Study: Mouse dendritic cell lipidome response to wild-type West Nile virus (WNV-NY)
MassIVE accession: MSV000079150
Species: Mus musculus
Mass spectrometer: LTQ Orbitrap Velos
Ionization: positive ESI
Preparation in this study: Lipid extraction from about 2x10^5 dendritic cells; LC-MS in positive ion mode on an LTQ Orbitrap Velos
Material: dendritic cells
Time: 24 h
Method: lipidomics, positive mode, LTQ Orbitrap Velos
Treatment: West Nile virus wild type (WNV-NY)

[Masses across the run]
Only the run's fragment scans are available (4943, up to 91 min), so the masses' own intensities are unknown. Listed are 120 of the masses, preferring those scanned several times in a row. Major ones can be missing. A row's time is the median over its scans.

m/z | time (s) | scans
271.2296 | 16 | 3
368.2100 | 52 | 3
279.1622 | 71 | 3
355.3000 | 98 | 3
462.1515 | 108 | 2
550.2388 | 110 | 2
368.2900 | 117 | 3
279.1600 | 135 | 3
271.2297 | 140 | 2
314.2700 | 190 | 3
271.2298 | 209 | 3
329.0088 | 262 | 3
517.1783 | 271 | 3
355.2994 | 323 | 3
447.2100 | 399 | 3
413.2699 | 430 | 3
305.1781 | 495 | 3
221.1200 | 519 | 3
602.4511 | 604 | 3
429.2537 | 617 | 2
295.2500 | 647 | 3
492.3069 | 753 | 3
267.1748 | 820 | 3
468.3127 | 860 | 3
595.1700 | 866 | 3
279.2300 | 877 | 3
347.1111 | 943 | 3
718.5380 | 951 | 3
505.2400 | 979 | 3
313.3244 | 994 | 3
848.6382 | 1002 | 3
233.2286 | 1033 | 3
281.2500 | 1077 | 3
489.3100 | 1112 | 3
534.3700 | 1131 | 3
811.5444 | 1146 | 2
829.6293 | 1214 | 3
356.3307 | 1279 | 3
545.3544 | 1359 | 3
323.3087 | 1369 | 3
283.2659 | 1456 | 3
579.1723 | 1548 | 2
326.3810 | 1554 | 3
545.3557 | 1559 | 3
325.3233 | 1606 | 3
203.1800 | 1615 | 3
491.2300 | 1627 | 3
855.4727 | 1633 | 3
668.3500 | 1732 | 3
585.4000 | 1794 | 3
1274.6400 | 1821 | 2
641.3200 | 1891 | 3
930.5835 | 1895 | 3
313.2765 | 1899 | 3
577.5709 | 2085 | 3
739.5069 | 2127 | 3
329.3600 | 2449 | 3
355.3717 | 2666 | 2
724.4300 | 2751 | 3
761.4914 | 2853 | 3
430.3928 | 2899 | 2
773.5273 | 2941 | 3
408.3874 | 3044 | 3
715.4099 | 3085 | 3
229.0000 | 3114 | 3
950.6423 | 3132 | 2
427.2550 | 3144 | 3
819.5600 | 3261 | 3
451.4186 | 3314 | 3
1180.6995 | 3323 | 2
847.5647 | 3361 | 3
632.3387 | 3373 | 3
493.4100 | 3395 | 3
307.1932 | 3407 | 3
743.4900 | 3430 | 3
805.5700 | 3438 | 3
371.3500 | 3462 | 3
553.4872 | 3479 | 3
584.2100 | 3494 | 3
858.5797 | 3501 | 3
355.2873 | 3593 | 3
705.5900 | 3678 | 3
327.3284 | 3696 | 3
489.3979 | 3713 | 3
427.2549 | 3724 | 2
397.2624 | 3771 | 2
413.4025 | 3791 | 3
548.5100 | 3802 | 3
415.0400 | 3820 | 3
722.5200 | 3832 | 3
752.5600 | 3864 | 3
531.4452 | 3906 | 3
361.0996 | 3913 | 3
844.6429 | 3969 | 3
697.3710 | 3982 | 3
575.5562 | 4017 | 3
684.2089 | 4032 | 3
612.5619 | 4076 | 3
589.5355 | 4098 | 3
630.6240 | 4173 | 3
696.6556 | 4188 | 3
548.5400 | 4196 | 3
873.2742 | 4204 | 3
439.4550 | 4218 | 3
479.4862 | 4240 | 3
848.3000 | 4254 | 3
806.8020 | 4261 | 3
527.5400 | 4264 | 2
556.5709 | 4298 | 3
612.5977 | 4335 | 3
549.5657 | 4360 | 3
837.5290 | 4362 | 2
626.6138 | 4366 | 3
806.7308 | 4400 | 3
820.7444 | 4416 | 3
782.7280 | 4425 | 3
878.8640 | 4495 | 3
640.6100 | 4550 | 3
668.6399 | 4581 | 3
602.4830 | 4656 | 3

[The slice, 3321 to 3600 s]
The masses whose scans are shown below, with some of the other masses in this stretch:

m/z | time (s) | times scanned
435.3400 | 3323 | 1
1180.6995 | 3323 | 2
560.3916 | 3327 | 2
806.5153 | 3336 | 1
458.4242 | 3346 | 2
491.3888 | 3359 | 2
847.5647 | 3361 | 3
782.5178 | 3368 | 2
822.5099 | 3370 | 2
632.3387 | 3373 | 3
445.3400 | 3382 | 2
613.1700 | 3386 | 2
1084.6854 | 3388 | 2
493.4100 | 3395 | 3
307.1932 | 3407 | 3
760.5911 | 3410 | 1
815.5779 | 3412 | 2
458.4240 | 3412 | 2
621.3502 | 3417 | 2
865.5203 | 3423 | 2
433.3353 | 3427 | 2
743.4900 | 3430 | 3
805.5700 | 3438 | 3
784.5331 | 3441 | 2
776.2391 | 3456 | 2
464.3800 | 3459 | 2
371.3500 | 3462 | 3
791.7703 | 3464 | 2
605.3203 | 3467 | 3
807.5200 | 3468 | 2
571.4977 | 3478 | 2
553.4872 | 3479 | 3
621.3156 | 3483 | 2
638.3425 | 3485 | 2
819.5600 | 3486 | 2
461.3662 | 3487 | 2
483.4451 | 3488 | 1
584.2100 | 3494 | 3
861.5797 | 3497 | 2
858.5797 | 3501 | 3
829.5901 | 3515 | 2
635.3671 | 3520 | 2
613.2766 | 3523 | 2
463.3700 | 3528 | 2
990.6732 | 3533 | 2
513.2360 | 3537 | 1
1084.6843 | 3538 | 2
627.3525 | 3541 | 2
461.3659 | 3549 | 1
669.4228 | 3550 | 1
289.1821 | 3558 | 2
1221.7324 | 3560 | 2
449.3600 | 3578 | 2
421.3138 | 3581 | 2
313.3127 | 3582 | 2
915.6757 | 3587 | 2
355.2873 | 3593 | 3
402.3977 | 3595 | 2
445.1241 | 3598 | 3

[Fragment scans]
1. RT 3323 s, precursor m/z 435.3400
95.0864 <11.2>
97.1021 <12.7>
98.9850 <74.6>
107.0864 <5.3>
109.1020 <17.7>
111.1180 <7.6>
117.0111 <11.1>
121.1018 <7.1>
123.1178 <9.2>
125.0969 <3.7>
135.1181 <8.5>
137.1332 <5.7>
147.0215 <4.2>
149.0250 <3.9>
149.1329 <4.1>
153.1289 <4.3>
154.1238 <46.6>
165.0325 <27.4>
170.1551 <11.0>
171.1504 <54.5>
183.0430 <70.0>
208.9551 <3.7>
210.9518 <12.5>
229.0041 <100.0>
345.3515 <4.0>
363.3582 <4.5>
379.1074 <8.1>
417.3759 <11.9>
Low-mass fragments fit 171.1504 C9H19N2O+, 170.1551 C10H20NO+, 154.1238 C9H16NO+, 137.1332 C10H17+, 135.1181 C10H15+, 123.1178 C9H15+, 121.1018 C9H13+, 111.1180 C8H15+, 109.1020 C8H13+, 107.0864 C8H11+, 97.1021 C7H13+, 95.0864 C7H11+.

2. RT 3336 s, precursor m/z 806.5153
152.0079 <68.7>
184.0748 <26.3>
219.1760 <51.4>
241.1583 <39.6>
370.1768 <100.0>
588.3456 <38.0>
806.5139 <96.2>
[M+Na]+ of C48H69N3O6; a weak lead is CC(C)Cc1cc(Cn2c(=O)n(Cc3cc(CC(C)C)c(O)c(C(C)(C)C)c3)c(=O)n(Cc3cc(CC(C)C)c(O)c(C(C)(C)C)c3)c2=O)cc(C(C)(C)C)c1O or something close to it. Confidence 0.50. Likely class: Benzene and substituted derivatives.
Assigned peaks:
806.5139 C48H69N3NaO6+ (precursor)
588.3456 C33H47N3NaO5+
370.1768 C18H25N3NaO4+
241.1583 C15H22NaO+
219.1760 C15H23O+
184.0748 C10H11NNaO+
152.0079 C3H3N3NaO3+

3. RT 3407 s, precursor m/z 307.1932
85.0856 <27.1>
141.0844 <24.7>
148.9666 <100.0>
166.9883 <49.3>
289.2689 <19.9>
The ion is C18H27O4+. This scan alone may not settle the call. Some main peaks are unassigned, so the spectrum may be mixed.

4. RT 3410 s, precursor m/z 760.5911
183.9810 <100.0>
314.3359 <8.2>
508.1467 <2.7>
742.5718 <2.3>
Best ion formula, uncertain: C42H83NO8P+. Confidence 0.52.

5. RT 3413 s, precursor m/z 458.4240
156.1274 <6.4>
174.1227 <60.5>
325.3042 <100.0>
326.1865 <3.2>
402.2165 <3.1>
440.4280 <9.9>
The ion is C27H56NO4+. This scan alone may not settle the call. Some main peaks are unassigned, so the spectrum may be mixed.

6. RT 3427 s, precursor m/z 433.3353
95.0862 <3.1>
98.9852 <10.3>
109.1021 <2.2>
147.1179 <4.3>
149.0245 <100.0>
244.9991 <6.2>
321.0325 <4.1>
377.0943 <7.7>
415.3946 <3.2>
Candidate ion formulas, none certain: C27H45O4+, score 0.66. If right, neutral C27H44O4, [M+H]+. If C27H45O4+: fragments: 149.0245 C8H5O3+, 147.1179 C11H15+.

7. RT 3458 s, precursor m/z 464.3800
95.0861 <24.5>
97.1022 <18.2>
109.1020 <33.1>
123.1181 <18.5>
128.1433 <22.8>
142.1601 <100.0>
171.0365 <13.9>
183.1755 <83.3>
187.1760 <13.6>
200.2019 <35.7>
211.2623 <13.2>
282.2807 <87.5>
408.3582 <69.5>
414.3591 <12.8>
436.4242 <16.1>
Low-mass fragments fit 142.1601 C9H20N+, 123.1181 C9H15+, 109.1020 C8H13+, 97.1022 C7H13+, 95.0861 C7H11+. Candidate ion formulas, none certain: C25H54NO4S+, score 0.16.

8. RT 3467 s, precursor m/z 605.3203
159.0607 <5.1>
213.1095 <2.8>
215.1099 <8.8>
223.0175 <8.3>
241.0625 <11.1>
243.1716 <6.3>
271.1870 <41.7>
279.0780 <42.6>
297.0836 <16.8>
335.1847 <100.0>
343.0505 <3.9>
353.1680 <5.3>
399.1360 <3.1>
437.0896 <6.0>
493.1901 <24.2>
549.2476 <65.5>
The ion is C33H51O6P2+. This scan alone may not settle the call.

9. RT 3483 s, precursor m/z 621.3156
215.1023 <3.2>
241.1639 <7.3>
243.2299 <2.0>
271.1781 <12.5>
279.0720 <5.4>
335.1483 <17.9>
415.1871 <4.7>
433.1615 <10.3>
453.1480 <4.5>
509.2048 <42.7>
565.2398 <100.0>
The ion is C33H51O7P2+. This scan alone may not settle the call. Some main peaks are unassigned, so the spectrum may be mixed.

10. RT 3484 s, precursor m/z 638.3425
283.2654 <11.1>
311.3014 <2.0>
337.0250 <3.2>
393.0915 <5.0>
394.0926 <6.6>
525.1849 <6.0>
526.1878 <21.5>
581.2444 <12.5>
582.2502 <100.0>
The ion is C33H54NO7P2+. This ion alone may not settle the call. Some main peaks are unassigned, so the spectrum may be mixed.

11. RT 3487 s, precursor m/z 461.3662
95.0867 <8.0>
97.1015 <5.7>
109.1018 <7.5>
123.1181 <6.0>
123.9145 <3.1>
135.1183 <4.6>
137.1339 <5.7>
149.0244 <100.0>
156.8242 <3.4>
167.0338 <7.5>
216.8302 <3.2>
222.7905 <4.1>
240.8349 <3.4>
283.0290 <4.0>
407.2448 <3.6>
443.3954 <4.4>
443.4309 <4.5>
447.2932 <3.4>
Ion C29H49O4+, likely [M+H]+ of C29H48O4; structure open. Confidence 0.88. Likely class: Benzene and substituted derivatives.
Ranked candidates for C29H48O4 [M+H]+:
1-O-decyl 2-O-undecyl benzene-1,2-dicarboxylate, CCCCCCCCCCCOC(=O)c1ccccc1C(=O)OCCCCCCCCCC: 0.19
2-henicosoxycarbonylbenzoic acid, CCCCCCCCCCCCCCCCCCCCCOC(=O)c1ccccc1C(=O)O: 0.07
1-O-decyl 2-O-(9-methyldecyl) benzene-1,2-dicarboxylate, CCCCCCCCCCOC(=O)c1ccccc1C(=O)OCCCCCCCCC(C)C: 0.03
something else: 0.71
Assigned peaks:
149.0244 C8H5O3+
137.1339 C10H17+
135.1183 C10H15+
123.1181 C9H15+
109.1018 C8H13+
97.1015 C7H13+
95.0867 C7H11+

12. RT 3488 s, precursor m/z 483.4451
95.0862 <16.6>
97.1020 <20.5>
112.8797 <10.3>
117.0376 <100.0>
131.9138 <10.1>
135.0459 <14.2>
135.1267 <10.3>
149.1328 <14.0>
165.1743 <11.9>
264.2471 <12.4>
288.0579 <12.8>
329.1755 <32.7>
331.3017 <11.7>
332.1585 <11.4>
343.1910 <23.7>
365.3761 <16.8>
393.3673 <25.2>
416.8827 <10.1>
Low-mass fragments fit 97.1020 C7H13+, 95.0862 C7H11+.

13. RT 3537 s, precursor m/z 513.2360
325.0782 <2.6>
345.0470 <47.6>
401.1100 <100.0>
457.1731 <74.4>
Mass differences fit C4H8 to 457.1731. Candidate ion formulas, none certain: C25H37O11+, score 0.24.

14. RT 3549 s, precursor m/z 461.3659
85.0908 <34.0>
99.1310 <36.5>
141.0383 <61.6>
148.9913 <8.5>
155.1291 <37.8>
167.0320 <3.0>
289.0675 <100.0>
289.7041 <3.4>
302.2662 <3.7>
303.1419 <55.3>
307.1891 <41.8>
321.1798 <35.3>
Best ion formula, uncertain: C29H49O4+. This spectrum alone may not be enough to confirm it. Some main peaks are unassigned, so the spectrum may be mixed.

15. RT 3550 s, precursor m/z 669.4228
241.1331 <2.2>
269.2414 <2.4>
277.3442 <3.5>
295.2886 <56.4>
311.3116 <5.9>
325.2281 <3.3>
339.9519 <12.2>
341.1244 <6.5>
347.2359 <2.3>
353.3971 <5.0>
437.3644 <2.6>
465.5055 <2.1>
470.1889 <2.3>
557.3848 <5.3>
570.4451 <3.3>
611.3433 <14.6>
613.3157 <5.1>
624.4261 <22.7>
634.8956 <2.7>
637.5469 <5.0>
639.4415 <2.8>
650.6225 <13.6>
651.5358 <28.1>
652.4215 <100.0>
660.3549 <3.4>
Candidate ion formulas, none certain: C31H61N2O13+, score 0.10.

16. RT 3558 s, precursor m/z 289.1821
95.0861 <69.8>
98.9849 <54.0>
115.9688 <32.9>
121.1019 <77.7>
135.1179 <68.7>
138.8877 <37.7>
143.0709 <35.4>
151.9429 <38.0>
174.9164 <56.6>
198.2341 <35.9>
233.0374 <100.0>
Best ion formula, uncertain: C18H25O3+.

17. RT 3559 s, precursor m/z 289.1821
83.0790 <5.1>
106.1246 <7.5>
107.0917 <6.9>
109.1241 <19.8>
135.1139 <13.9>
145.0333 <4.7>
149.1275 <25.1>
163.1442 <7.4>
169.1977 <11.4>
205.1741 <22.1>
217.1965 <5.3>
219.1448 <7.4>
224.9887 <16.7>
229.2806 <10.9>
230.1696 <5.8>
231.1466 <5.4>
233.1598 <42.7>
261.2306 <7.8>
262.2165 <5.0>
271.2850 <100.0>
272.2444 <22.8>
Best ion formula, uncertain: C18H25O3+. This scan alone may not settle the call. Some main peaks are unassigned, so the spectrum may be mixed.

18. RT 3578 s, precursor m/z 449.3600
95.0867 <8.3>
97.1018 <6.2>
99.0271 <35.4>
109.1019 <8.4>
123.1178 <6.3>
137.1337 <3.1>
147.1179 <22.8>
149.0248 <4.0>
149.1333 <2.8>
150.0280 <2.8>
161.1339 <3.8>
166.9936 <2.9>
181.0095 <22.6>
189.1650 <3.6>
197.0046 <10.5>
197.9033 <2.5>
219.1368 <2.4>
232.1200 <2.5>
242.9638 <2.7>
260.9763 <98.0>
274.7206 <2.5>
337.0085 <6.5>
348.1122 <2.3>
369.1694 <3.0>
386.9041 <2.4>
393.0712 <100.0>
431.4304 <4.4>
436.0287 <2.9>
Low-mass fragments fit 147.1179 C11H15+, 123.1178 C9H15+, 109.1019 C8H13+, 97.1018 C7H13+, 95.0867 C7H11+.

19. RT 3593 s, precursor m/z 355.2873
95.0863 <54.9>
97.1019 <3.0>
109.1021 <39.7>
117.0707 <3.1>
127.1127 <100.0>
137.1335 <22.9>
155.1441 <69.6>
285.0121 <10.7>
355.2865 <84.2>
Best ion formula, uncertain: C21H39O4+.
Assigned peaks:
355.2865 C21H39O4+ (precursor)
155.1441 C10H19O+
137.1335 C10H17+
127.1127 C8H15O+
109.1021 C8H13+
95.0863 C7H11+

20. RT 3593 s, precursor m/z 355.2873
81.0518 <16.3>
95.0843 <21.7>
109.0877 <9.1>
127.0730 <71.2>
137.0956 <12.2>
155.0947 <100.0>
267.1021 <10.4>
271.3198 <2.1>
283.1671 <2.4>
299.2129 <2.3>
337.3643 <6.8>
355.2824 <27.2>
The ion is C21H39O4+. This scan alone may not settle the call. Some main peaks are unassigned, so the spectrum may be mixed.

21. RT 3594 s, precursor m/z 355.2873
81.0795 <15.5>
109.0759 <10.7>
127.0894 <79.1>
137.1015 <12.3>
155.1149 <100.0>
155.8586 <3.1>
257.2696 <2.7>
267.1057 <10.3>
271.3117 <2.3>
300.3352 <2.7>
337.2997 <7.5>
The ion is C21H39O4+. This scan alone may not settle the call. Some main peaks are unassigned, so the spectrum may be mixed.

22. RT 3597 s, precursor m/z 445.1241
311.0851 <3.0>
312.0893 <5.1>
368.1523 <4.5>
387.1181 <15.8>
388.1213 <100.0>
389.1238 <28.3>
Reads as metal adduct ion. Confidence 0.52.

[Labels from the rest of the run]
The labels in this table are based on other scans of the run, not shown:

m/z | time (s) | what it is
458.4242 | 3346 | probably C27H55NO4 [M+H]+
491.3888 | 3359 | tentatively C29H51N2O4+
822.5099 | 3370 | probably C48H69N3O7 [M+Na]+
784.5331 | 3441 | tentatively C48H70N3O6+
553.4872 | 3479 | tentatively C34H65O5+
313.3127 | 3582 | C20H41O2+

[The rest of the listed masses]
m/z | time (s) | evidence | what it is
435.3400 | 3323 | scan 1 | not assigned
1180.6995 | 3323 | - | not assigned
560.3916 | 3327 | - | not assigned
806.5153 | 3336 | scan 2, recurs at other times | tentatively CC(C)Cc1cc(Cn2c(=O)n(Cc3cc(CC(C)C)c(O)c(C(C)(C)C)c3)c(=O)n(Cc3cc(CC(C)C)c(O)c(C(C)(C)C)c3)c2=O)cc(C(C)(C)C)c1O or an isomer, C48H69N3O6 [M+Na]+, usually a lab contaminant (perhaps background, or a peak's tail)
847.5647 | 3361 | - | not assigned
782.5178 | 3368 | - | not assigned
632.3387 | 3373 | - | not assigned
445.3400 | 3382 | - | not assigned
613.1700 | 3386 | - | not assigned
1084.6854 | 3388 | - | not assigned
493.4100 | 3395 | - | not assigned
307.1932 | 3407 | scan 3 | probably C18H27O4+ (the spectrum may be mixed)
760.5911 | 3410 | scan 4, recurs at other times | tentatively C42H83NO8P+ (perhaps background, or a peak's tail)
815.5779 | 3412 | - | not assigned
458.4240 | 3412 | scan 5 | probably C27H56NO4+ (the spectrum may be mixed)
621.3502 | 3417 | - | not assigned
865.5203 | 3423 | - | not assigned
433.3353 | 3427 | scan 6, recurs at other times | not assigned (perhaps background, or a peak's tail)
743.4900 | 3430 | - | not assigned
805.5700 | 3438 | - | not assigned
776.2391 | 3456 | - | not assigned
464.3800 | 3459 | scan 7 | not assigned
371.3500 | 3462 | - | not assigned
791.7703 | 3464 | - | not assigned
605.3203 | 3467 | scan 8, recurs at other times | probably C33H51O6P2+ (perhaps background, or a peak's tail)
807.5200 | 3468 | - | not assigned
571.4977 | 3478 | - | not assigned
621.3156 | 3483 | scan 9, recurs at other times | probably C33H51O7P2+ (the spectrum may be mixed) (perhaps background, or a peak's tail)
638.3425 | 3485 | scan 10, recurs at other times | probably C33H54NO7P2+ (the spectrum may be mixed) (perhaps background, or a peak's tail)
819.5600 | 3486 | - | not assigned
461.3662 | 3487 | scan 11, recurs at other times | probably C29H48O4 [M+H]+ (perhaps background, or a peak's tail)
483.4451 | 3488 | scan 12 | not assigned
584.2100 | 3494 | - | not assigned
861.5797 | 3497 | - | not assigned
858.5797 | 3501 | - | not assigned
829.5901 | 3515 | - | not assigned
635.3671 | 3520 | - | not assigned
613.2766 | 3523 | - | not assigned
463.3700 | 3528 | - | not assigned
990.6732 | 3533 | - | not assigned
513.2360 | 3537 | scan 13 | not assigned
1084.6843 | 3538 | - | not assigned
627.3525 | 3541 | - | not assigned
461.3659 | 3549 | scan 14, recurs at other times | tentatively C29H49O4+ (the spectrum may be mixed) (perhaps background, or a peak's tail)
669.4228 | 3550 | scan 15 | not assigned
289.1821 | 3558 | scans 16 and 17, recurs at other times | tentatively C18H25O3+ (perhaps background, or a peak's tail)
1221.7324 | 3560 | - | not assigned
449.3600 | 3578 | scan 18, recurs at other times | not assigned (perhaps background, or a peak's tail)
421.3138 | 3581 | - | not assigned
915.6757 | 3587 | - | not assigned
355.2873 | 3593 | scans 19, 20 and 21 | tentatively C21H39O4+
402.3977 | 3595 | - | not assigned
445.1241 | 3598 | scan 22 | probably a metal adduct ion